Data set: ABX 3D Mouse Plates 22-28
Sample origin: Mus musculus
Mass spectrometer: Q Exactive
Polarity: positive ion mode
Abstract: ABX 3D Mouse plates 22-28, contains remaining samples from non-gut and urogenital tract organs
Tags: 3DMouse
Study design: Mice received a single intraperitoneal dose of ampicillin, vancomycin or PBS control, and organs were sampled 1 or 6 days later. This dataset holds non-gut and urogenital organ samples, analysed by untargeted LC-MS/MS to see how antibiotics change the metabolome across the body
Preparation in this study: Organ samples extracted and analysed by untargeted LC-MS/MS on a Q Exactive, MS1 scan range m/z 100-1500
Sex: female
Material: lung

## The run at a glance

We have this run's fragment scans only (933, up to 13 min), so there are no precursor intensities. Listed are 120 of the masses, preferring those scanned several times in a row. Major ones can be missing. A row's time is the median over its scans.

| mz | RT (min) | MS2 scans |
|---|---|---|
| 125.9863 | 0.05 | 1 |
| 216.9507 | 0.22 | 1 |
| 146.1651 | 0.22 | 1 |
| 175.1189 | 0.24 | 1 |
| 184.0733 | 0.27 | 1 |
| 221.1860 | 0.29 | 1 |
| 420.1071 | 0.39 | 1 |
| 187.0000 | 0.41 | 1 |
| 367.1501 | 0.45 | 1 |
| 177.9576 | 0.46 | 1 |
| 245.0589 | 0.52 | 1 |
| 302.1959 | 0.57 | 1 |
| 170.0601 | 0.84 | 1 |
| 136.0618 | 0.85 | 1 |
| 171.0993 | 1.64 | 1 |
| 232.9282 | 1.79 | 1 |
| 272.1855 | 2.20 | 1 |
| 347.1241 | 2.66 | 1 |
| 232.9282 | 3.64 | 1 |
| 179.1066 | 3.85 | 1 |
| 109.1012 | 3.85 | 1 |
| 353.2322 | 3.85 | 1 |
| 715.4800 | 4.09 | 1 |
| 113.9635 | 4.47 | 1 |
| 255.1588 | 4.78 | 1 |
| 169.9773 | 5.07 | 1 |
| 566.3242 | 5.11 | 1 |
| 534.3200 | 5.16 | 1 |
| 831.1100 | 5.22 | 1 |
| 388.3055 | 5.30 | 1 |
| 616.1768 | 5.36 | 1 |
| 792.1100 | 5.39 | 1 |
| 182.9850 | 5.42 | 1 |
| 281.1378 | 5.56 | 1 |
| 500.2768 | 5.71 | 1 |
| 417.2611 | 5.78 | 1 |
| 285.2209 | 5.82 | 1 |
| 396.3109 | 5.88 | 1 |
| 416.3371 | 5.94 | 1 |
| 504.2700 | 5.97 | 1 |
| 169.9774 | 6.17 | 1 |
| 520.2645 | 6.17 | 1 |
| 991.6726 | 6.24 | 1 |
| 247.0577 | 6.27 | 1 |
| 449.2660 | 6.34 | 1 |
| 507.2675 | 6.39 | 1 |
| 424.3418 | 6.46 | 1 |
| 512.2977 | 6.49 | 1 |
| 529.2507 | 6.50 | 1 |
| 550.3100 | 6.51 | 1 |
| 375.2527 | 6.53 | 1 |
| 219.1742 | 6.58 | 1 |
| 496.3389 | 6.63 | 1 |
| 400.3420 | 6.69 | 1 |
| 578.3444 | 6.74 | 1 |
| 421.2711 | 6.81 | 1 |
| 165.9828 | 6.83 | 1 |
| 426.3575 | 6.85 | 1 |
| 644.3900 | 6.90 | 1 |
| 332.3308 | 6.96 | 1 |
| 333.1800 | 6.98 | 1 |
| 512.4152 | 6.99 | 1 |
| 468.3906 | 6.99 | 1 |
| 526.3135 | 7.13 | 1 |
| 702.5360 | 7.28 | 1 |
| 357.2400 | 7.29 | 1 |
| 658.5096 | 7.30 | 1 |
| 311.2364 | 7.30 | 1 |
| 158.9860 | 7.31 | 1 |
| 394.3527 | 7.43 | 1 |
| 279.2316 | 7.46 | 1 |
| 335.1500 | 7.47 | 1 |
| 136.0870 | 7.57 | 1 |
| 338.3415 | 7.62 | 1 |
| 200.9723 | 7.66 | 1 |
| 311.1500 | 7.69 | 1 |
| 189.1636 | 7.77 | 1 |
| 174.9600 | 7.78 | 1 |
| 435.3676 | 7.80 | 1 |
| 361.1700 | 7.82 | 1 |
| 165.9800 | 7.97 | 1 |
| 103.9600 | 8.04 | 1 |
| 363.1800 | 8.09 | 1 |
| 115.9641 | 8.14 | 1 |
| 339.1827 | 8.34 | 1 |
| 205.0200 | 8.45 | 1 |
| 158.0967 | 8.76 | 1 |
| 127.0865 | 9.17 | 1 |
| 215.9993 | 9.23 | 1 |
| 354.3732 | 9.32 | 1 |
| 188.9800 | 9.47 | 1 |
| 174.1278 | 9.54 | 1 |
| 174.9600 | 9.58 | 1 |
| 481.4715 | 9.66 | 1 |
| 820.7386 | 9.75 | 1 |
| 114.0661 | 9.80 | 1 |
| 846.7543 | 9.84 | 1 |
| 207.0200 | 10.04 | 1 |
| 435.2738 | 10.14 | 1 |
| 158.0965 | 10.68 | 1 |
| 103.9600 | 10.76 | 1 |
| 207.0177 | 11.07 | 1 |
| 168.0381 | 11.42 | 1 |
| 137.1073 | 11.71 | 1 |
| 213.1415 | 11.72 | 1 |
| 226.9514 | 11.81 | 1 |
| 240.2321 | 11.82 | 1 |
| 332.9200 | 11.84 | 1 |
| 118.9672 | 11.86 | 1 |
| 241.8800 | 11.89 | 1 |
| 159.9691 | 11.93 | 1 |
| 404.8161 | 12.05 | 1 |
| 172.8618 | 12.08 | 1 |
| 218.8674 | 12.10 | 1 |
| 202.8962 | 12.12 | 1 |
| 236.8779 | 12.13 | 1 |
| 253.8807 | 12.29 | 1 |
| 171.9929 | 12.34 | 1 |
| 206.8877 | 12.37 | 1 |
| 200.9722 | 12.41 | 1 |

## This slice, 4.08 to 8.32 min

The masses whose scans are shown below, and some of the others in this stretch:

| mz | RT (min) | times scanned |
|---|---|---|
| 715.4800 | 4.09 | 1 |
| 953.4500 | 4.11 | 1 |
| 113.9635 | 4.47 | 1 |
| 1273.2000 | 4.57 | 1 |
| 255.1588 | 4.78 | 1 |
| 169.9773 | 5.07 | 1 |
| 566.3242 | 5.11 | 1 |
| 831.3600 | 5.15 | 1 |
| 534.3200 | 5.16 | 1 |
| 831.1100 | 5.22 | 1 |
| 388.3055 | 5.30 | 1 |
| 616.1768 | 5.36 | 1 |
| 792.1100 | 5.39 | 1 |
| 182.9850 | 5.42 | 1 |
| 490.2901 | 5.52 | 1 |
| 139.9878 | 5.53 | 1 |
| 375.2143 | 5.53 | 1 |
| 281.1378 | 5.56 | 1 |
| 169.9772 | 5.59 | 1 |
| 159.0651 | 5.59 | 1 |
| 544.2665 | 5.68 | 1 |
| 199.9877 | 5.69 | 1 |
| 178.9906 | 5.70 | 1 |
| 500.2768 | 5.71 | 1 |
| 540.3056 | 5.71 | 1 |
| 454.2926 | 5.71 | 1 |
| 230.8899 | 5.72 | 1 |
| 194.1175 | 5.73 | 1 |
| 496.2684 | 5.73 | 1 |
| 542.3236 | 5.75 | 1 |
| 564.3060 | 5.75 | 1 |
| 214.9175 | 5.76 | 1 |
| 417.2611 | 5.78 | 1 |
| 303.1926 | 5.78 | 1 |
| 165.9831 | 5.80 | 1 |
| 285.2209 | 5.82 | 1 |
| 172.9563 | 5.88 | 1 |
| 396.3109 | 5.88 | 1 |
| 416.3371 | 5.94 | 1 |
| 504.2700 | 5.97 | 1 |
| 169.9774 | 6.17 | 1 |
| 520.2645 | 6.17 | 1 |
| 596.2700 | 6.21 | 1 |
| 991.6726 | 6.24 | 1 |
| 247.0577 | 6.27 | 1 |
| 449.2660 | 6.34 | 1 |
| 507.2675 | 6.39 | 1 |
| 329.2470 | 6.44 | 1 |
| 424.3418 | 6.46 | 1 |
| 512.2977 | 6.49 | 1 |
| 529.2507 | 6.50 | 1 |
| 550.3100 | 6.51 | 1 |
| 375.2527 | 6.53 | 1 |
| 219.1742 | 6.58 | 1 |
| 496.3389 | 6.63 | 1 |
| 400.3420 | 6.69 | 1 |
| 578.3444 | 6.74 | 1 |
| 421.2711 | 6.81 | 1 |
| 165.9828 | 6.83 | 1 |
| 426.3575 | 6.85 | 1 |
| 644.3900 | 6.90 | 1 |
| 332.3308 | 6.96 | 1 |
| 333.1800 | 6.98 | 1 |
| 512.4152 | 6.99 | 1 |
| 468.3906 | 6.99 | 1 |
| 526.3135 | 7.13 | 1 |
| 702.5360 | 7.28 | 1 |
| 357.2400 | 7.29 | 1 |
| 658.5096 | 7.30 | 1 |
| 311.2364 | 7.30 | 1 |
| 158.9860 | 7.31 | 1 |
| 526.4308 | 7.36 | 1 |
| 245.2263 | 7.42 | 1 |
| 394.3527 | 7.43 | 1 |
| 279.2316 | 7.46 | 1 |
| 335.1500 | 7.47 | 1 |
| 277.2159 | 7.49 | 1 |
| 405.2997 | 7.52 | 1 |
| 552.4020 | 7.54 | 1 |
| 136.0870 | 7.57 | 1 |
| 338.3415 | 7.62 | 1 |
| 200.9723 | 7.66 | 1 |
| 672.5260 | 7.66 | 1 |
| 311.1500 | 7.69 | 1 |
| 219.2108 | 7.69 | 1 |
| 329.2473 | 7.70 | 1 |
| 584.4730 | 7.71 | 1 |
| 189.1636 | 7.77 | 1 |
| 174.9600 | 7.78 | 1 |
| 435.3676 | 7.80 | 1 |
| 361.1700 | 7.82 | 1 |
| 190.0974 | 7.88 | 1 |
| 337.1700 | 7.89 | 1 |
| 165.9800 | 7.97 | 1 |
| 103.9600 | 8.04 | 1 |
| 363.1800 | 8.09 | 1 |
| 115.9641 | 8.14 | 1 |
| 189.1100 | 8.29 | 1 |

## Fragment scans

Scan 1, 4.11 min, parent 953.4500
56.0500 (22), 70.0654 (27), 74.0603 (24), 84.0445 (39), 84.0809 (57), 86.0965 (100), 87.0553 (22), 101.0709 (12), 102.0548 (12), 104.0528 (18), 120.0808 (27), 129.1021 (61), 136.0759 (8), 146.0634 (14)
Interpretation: By mass alone: 136.0759 C8H10NO+, 129.1021 C6H13N2O+, 120.0808 C8H10N+, 102.0548 C4H8NO2+, 101.0709 C4H9N2O+, 87.0553 C3H7N2O+, 86.0965 C5H12N+, 84.0809 C5H10N+, 84.0445 C4H6NO+, 74.0603 C3H8NO+, 70.0654 C4H8N+, 56.0500 C3H6N+. No confident formula. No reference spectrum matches.

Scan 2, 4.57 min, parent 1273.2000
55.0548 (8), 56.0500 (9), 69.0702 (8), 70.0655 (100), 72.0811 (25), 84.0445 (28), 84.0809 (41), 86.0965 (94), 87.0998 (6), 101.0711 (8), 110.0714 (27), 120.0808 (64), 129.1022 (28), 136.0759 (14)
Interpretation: By mass alone: 136.0759 C8H10NO+, 129.1022 C6H13N2O+, 120.0808 C8H10N+, 110.0714 C5H8N3+, 101.0711 C4H9N2O+, 86.0965 C5H12N+, 84.0809 C5H10N+, 84.0445 C4H6NO+, 72.0811 C4H10N+, 70.0655 C4H8N+, 69.0702 C5H9+, 56.0500 C3H6N+, 55.0548 C4H7+. No confident formula. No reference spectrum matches.

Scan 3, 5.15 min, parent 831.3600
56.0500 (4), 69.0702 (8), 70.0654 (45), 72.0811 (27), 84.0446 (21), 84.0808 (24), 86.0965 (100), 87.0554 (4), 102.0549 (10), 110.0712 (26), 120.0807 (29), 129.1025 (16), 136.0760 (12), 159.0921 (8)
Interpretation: By mass alone: 159.0921 C10H11N2+, 136.0760 C8H10NO+, 129.1025 C6H13N2O+, 120.0807 C8H10N+, 110.0712 C5H8N3+, 102.0549 C4H8NO2+, 86.0965 C5H12N+, 84.0808 C5H10N+, 84.0446 C4H6NO+, 72.0811 C4H10N+, 70.0654 C4H8N+, 69.0702 C5H9+. No confident formula. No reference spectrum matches.

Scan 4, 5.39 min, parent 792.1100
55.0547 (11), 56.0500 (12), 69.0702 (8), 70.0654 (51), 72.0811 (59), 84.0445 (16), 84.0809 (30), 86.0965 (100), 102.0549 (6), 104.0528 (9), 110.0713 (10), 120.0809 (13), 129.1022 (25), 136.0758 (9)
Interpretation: By mass alone: 136.0758 C8H10NO+, 129.1022 C6H13N2O+, 120.0809 C8H10N+, 110.0713 C5H8N3+, 102.0549 C4H8NO2+, 86.0965 C5H12N+, 84.0809 C5H10N+, 84.0445 C4H6NO+, 72.0811 C4H10N+, 70.0654 C4H8N+, 69.0702 C5H9+, 56.0500 C3H6N+, 55.0547 C4H7+. No confident formula. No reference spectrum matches.

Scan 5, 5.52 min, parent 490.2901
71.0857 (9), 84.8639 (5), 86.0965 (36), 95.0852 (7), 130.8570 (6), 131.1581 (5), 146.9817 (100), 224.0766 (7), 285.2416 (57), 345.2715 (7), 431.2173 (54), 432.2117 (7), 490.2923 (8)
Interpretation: A weak lead: LPC 14:0, C22H46NO7P, [M+Na]+.
Peaks: 490.2923: precursor; 432.2117: C18H36NNaO7P+; 431.2173: C19H37NaO7P+; 285.2416: C17H33O3+; 146.9817: C2H5NaO4P+; 95.0852: C7H11+; 86.0965: C5H12N+; 71.0857: C5H11+

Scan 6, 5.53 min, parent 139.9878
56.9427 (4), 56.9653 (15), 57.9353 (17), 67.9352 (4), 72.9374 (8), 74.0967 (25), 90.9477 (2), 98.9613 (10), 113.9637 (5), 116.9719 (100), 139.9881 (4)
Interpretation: Likely inorganic or metal-containing ion.

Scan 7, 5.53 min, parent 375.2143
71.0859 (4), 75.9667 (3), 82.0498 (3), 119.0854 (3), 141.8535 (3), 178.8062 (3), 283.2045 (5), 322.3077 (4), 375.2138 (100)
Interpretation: Best ion formula, uncertain: C20H32NaO5+.

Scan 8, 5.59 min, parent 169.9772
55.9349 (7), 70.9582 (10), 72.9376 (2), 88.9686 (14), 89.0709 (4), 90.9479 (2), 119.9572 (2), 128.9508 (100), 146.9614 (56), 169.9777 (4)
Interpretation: Likely inorganic or metal-containing ion.

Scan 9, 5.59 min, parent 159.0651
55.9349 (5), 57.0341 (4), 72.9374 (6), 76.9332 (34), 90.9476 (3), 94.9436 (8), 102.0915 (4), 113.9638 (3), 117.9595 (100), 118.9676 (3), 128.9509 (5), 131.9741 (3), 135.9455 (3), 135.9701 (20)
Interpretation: Likely inorganic or metal-containing ion.

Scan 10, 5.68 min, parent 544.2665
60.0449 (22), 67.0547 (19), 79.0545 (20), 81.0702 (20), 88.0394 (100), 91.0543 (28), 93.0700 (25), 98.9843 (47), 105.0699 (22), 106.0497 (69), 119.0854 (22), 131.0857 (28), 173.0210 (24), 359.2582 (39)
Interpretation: Probably LPS 20:5, C26H42NO9P, as [M+H]+.
Peaks: 359.2582: C23H35O3+; 173.0210: C3H10O6P+; 131.0857: C10H11+; 119.0854: C9H11+; 106.0497: C3H8NO3+; 105.0699: C8H9+; 98.9843: H4O4P+; 93.0700: C7H9+; 91.0543: C7H7+; 88.0394: C3H6NO2+; 81.0702: C6H9+; 79.0545: C6H7+; 67.0547: C5H7+; 60.0449: C2H6NO+

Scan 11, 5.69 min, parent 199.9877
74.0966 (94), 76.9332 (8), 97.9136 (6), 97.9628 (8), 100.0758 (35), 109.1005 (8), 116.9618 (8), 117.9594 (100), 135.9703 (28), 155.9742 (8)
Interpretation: Likely inorganic or metal-containing ion.

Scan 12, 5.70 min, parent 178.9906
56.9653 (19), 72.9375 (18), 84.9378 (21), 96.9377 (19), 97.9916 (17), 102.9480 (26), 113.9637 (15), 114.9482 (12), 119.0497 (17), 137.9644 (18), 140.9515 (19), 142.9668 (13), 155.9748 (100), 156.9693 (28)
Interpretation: Likely inorganic or metal-containing ion.

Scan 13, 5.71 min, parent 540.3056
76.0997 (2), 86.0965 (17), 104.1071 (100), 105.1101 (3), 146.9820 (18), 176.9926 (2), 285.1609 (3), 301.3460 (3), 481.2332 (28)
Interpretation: Ion C26H48NNaO7P+, likely [M+Na]+ of C26H48NO7P; structure open.
Peaks: 481.2332: C23H39NaO7P+; 146.9820: C2H5NaO4P+; 104.1071: C5H14NO+; 86.0965: C5H12N+

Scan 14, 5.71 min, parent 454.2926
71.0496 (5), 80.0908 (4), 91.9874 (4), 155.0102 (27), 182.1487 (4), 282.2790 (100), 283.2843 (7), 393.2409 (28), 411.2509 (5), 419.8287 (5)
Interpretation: Probably LPE 16:0, C21H44NO7P, as [M+H]+.
Peaks: 411.2509: C19H40O7P+; 393.2409: C19H38O6P+; 282.2790: C18H36NO+; 155.0102: C3H8O5P+; 71.0496: C4H7O+

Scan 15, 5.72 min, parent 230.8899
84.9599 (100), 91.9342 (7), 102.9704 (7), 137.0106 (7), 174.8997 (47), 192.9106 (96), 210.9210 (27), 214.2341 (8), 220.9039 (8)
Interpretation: Likely inorganic or metal-containing ion.

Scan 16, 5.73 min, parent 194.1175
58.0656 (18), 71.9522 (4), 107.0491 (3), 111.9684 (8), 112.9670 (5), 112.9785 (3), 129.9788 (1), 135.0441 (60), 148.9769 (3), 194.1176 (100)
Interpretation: [M]+ of C11H16NO2; best candidate, uncertain: (4-carboxyphenyl)methyl-trimethylazanium, C[N+](C)(C)Cc1ccc(C(=O)O)cc1.
Ranked candidates for C11H16NO2 [M]+: (4-carboxyphenyl)methyl-trimethylazanium, C[N+](C)(C)Cc1ccc(C(=O)O)cc1: 52%; none of these: 48%
Peaks: 194.1176: precursor; 135.0441: C8H7O2+; 107.0491: C7H7O+; 58.0656: C3H8N+

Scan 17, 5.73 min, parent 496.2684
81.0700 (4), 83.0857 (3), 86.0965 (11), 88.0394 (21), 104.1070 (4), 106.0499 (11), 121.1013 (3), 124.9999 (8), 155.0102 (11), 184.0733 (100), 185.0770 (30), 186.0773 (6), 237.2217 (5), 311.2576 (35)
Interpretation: A weak lead: LPS 16:1, C22H42NO9P, [M+H]+.
Peaks: 311.2576: C19H35O3+; 237.2217: C16H29O+; 184.0733: C5H15NO4P+; 155.0102: C3H8O5P+; 124.9999: C2H6O4P+; 106.0499: C3H8NO3+; 88.0394: C3H6NO2+; 86.0965: C5H12N+

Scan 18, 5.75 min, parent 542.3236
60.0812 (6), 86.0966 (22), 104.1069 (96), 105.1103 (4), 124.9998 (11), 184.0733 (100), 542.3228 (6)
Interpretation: lysophosphatidylcholine; LPC 20:5; C28H48NO7P; [M+H]+.
Peaks: 542.3228: precursor; 184.0733: C5H15NO4P+; 124.9998: C2H6O4P+; 104.1069: C5H14NO+; 86.0966: C5H12N+; 60.0812: C3H10N+

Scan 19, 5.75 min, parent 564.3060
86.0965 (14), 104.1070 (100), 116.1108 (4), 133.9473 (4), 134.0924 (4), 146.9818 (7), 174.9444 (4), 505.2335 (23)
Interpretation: Appears at about the same time as scan 18, and together they fit one molecule, C28H48NO7P, as [M+H]+ there and [M+Na]+ here. A weak lead: LPC 20:5, C28H48NO7P, [M+Na]+.
Peaks: 505.2335: C25H39NaO7P+; 146.9818: C2H5NaO4P+; 104.1070: C5H14NO+; 86.0965: C5H12N+

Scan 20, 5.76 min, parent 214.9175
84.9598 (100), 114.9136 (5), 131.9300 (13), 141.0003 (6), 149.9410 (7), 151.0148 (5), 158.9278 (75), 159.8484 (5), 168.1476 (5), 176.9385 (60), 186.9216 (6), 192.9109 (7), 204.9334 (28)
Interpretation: Likely inorganic or metal-containing ion.

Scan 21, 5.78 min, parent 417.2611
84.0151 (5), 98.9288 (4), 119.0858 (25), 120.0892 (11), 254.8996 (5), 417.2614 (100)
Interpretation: Best ion formula, uncertain: C23H38NaO5+. A better scan would help confirm this.
Peaks: 417.2614: precursor; 119.0858: C9H11+

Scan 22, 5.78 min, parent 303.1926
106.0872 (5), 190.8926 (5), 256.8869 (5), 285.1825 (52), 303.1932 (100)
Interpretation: Best ion formula, uncertain: C17H28NaO3+.
Peaks: 303.1932: precursor; 285.1825: C17H26NaO2+

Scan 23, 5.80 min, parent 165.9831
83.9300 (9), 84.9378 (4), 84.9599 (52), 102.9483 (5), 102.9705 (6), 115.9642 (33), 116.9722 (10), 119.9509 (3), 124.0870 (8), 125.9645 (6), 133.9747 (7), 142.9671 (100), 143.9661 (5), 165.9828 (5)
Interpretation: Likely inorganic or metal-containing ion.

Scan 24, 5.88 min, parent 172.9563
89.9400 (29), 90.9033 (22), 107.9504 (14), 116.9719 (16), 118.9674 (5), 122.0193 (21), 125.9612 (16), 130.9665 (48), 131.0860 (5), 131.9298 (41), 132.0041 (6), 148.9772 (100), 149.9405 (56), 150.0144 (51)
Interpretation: Likely inorganic or metal-containing ion.

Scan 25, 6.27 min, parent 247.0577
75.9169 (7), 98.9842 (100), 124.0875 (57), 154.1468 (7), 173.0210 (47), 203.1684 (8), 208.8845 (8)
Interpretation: Best ion formula, uncertain: C6H16O8P+. This ion alone may not settle the call.
Peaks: 173.0210: C3H10O6P+; 98.9842: H4O4P+

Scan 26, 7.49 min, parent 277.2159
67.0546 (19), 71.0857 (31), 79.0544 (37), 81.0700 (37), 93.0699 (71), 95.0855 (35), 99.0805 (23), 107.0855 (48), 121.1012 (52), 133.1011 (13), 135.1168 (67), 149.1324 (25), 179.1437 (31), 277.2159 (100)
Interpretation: The ion is C18H29O2+. Possibly formed in the source.
Peaks: 277.2159: precursor; 179.1437: C12H19O+; 149.1324: C11H17+; 135.1168: C10H15+; 133.1011: C10H13+; 121.1012: C9H13+; 107.0855: C8H11+; 99.0805: C6H11O+; 95.0855: C7H11+; 93.0699: C7H9+; 81.0700: C6H9+; 79.0544: C6H7+; 71.0857: C5H11+; 67.0546: C5H7+

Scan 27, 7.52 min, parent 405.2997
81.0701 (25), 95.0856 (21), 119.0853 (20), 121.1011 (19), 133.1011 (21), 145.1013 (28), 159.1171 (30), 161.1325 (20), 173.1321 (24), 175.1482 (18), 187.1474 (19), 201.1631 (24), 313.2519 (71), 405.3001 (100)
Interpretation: The ion is C25H41O4+.
Peaks: 405.3001: precursor; 313.2519: C22H33O+; 201.1631: C15H21+; 187.1474: C14H19+; 175.1482: C13H19+; 173.1321: C13H17+; 161.1325: C12H17+; 159.1171: C12H15+; 145.1013: C11H13+; 133.1011: C10H13+; 121.1011: C9H13+; 119.0853: C9H11+; 95.0856: C7H11+; 81.0701: C6H9+

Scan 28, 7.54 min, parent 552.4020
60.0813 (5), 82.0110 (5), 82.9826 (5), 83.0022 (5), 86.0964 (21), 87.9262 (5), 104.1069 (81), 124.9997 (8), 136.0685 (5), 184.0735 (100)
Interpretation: Level 3: LPC 20:0 | C28H58NO7P | [M+H]+.
Peaks: 184.0735: C5H15NO4P+; 124.9997: C2H6O4P+; 104.1069: C5H14NO+; 86.0964: C5H12N+; 60.0813: C3H10N+

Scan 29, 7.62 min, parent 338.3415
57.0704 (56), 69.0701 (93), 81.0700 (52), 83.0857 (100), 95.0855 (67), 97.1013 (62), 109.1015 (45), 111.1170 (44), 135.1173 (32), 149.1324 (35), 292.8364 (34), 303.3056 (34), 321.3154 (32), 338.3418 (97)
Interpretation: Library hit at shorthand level: FA 22:1 amide | C22H43NO | [M+H]+. Double-bond position and branching are not determined.
Peaks: 338.3418: precursor; 321.3154: C22H41O+; 303.3056: C22H39+; 149.1324: C11H17+; 135.1173: C10H15+; 111.1170: C8H15+; 109.1015: C8H13+; 97.1013: C7H13+; 95.0855: C7H11+; 83.0857: C6H11+; 81.0700: C6H9+; 69.0701: C5H9+; 57.0704: C4H9+

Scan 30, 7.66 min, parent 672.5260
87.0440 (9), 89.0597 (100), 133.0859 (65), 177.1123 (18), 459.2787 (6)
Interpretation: Ion C34H74NO11+, likely [M+NH4]+ of C34H70O11; structure open. Likely class: Organooxygen compounds.
Ranked candidates for C34H70O11 [M+NH4]+: CCCCCCCCCCCCCCOCCOCCOCCOCCOCCOCCOCCOCCOCCOCCO: 28%; CCCCCCCCCCCCC(C)OCCOCCOCCOCCOCCOCCOCCOCCOCCOCCO (in silico): 5%; none of these: 67%
Peaks: 459.2787: C20H43O11+; 177.1123: C8H17O4+; 133.0859: C6H13O3+; 89.0597: C4H9O2+; 87.0440: C4H7O2+

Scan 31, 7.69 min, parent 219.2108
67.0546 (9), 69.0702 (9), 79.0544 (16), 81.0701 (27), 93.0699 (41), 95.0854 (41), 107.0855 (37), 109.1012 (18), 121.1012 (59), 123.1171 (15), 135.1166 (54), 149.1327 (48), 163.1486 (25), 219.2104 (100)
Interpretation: The ion is C16H27+.
Peaks: 219.2104: precursor; 163.1486: C12H19+; 149.1327: C11H17+; 135.1166: C10H15+; 123.1171: C9H15+; 121.1012: C9H13+; 109.1012: C8H13+; 107.0855: C8H11+; 95.0854: C7H11+; 93.0699: C7H9+; 81.0701: C6H9+; 79.0544: C6H7+; 69.0702: C5H9+; 67.0546: C5H7+

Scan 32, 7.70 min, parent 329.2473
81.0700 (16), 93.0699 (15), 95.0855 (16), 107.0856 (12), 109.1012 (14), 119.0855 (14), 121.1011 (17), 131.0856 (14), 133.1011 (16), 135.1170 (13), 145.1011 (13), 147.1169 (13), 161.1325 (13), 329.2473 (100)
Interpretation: The ion is C22H33O2+.
Peaks: 329.2473: precursor; 161.1325: C12H17+; 147.1169: C11H15+; 145.1011: C11H13+; 135.1170: C10H15+; 133.1011: C10H13+; 131.0856: C10H11+; 121.1011: C9H13+; 119.0855: C9H11+; 109.1012: C8H13+; 107.0856: C8H11+; 95.0855: C7H11+; 93.0699: C7H9+; 81.0700: C6H9+

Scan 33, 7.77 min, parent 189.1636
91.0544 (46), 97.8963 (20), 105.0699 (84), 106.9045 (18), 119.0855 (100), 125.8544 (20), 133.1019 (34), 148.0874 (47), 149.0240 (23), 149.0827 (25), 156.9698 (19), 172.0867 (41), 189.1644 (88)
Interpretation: The ion is C14H21+.
Peaks: 189.1644: precursor; 133.1019: C10H13+; 119.0855: C9H11+; 105.0699: C8H9+; 91.0544: C7H7+

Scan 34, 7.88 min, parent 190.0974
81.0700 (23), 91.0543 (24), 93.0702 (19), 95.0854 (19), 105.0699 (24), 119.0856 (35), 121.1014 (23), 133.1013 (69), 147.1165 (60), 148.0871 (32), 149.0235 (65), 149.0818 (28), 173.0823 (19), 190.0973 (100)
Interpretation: Best ion formula, uncertain: C10H12N3O+. The call may need more than this one scan.

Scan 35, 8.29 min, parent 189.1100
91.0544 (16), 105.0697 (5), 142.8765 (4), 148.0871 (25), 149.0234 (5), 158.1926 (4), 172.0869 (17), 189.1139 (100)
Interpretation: No confident formula. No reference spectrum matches.

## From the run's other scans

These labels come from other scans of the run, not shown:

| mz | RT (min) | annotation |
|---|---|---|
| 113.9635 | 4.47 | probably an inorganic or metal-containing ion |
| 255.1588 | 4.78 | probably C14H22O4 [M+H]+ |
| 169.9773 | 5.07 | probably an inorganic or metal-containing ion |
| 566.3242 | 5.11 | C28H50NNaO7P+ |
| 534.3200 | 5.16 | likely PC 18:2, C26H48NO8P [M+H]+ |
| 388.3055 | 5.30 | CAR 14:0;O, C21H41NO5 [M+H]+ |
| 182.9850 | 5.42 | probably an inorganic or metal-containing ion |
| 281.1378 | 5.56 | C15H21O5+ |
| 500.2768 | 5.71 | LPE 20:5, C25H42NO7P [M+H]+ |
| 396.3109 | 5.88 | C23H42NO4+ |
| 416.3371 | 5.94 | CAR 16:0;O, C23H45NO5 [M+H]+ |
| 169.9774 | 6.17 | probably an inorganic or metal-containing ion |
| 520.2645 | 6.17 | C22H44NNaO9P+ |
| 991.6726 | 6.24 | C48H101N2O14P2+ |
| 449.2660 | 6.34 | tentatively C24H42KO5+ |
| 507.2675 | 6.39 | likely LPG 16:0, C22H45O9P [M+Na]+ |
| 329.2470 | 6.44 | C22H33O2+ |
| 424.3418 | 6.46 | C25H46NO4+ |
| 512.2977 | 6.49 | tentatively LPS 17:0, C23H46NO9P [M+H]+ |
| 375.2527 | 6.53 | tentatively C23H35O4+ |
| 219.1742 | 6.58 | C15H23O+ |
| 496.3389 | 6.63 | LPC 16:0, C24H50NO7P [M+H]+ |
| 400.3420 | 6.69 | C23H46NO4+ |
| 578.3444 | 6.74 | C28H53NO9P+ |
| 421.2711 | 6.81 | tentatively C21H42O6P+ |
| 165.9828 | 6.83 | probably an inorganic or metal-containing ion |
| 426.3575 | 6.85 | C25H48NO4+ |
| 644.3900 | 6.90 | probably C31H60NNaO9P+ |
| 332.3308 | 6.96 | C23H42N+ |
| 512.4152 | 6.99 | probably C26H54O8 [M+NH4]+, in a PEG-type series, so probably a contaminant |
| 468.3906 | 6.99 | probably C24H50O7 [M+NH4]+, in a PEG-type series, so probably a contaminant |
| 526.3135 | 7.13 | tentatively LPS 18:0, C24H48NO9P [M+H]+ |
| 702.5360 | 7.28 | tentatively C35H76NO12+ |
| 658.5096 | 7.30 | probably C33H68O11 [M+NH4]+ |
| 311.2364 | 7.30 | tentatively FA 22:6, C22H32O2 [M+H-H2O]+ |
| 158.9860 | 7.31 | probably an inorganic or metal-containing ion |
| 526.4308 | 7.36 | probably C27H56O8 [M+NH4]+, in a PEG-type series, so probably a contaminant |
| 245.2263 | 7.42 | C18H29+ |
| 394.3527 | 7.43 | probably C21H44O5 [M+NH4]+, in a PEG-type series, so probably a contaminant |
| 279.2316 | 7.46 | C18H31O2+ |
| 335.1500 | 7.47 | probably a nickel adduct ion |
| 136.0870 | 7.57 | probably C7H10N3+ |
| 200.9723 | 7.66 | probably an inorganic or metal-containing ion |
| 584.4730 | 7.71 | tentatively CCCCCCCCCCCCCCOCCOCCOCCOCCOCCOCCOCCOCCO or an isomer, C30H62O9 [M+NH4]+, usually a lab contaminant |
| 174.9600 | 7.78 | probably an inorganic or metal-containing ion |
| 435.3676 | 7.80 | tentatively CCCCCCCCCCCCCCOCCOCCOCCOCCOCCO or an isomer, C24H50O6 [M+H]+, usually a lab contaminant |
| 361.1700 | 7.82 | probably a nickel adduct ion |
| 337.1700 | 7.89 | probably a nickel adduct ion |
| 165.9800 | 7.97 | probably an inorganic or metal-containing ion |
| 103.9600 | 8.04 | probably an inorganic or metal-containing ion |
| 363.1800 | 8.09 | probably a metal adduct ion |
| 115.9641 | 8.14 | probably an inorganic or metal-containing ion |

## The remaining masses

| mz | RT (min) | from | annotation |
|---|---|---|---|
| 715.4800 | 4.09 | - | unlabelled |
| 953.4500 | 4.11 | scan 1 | unlabelled |
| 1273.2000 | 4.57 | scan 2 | unlabelled |
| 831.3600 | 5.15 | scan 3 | unlabelled |
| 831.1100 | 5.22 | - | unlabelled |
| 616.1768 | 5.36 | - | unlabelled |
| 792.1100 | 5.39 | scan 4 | unlabelled |
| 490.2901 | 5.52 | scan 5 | tentatively LPC 14:0, C22H46NO7P [M+Na]+ |
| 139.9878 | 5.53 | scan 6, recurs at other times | probably an inorganic or metal-containing ion (perhaps background, or a peak's tail) |
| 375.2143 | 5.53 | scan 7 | tentatively C20H32NaO5+ |
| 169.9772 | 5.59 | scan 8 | probably an inorganic or metal-containing ion |
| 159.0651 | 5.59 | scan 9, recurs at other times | probably an inorganic or metal-containing ion (perhaps background, or a peak's tail) |
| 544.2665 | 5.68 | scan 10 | likely LPS 20:5, C26H42NO9P [M+H]+ |
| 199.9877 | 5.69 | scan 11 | probably an inorganic or metal-containing ion |
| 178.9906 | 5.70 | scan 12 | probably an inorganic or metal-containing ion |
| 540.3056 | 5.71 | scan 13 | probably C26H48NO7P [M+Na]+ |
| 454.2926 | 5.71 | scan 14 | likely LPE 16:0, C21H44NO7P [M+H]+ |
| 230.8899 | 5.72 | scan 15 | probably an inorganic or metal-containing ion |
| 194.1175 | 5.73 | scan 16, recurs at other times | tentatively (4-carboxyphenyl)methyl-trimethylazanium, C11H16NO2 [M]+, usually a lab contaminant (perhaps background, or a peak's tail) |
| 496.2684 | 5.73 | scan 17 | tentatively LPS 16:1, C22H42NO9P [M+H]+ |
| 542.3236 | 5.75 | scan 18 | LPC 20:5, C28H48NO7P [M+H]+ |
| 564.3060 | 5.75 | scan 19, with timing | probably [M+Na]+ of the molecule that gives 542.3236 (LPC 20:5) |
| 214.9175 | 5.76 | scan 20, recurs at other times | probably an inorganic or metal-containing ion (perhaps background, or a peak's tail) |
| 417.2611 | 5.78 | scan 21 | tentatively C23H38NaO5+ |
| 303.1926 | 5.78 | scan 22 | tentatively C17H28NaO3+ |
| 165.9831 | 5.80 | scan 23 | probably an inorganic or metal-containing ion |
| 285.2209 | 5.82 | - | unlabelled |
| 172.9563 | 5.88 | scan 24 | probably an inorganic or metal-containing ion |
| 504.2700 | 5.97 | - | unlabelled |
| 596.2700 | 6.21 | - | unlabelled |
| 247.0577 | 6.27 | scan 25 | tentatively C6H16O8P+ |
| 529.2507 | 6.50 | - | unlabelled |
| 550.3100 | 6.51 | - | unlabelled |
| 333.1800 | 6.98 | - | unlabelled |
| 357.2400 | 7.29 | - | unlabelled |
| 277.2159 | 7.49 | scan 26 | C18H29O2+ |
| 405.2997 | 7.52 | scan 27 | C25H41O4+ |
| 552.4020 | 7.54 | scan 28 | LPC 20:0, C28H58NO7P [M+H]+ |
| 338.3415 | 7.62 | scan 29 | putatively FA 22:1 amide, C22H43NO [M+H]+, usually a lab contaminant |
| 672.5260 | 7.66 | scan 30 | probably C34H70O11 [M+NH4]+, in a PEG-type series, so probably a contaminant |
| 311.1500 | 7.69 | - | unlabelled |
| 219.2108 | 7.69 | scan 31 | C16H27+ |
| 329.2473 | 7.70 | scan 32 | C22H33O2+ |
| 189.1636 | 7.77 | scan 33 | C14H21+ |
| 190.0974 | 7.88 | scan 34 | tentatively C10H12N3O+ |
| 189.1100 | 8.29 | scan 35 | unlabelled |

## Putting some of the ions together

- At 5.75 min, 2 masses probably come from one molecule, LPC 20:5 (C28H48NO7P): 542.3236 [M+H]+ and 564.3060 [M+Na]+.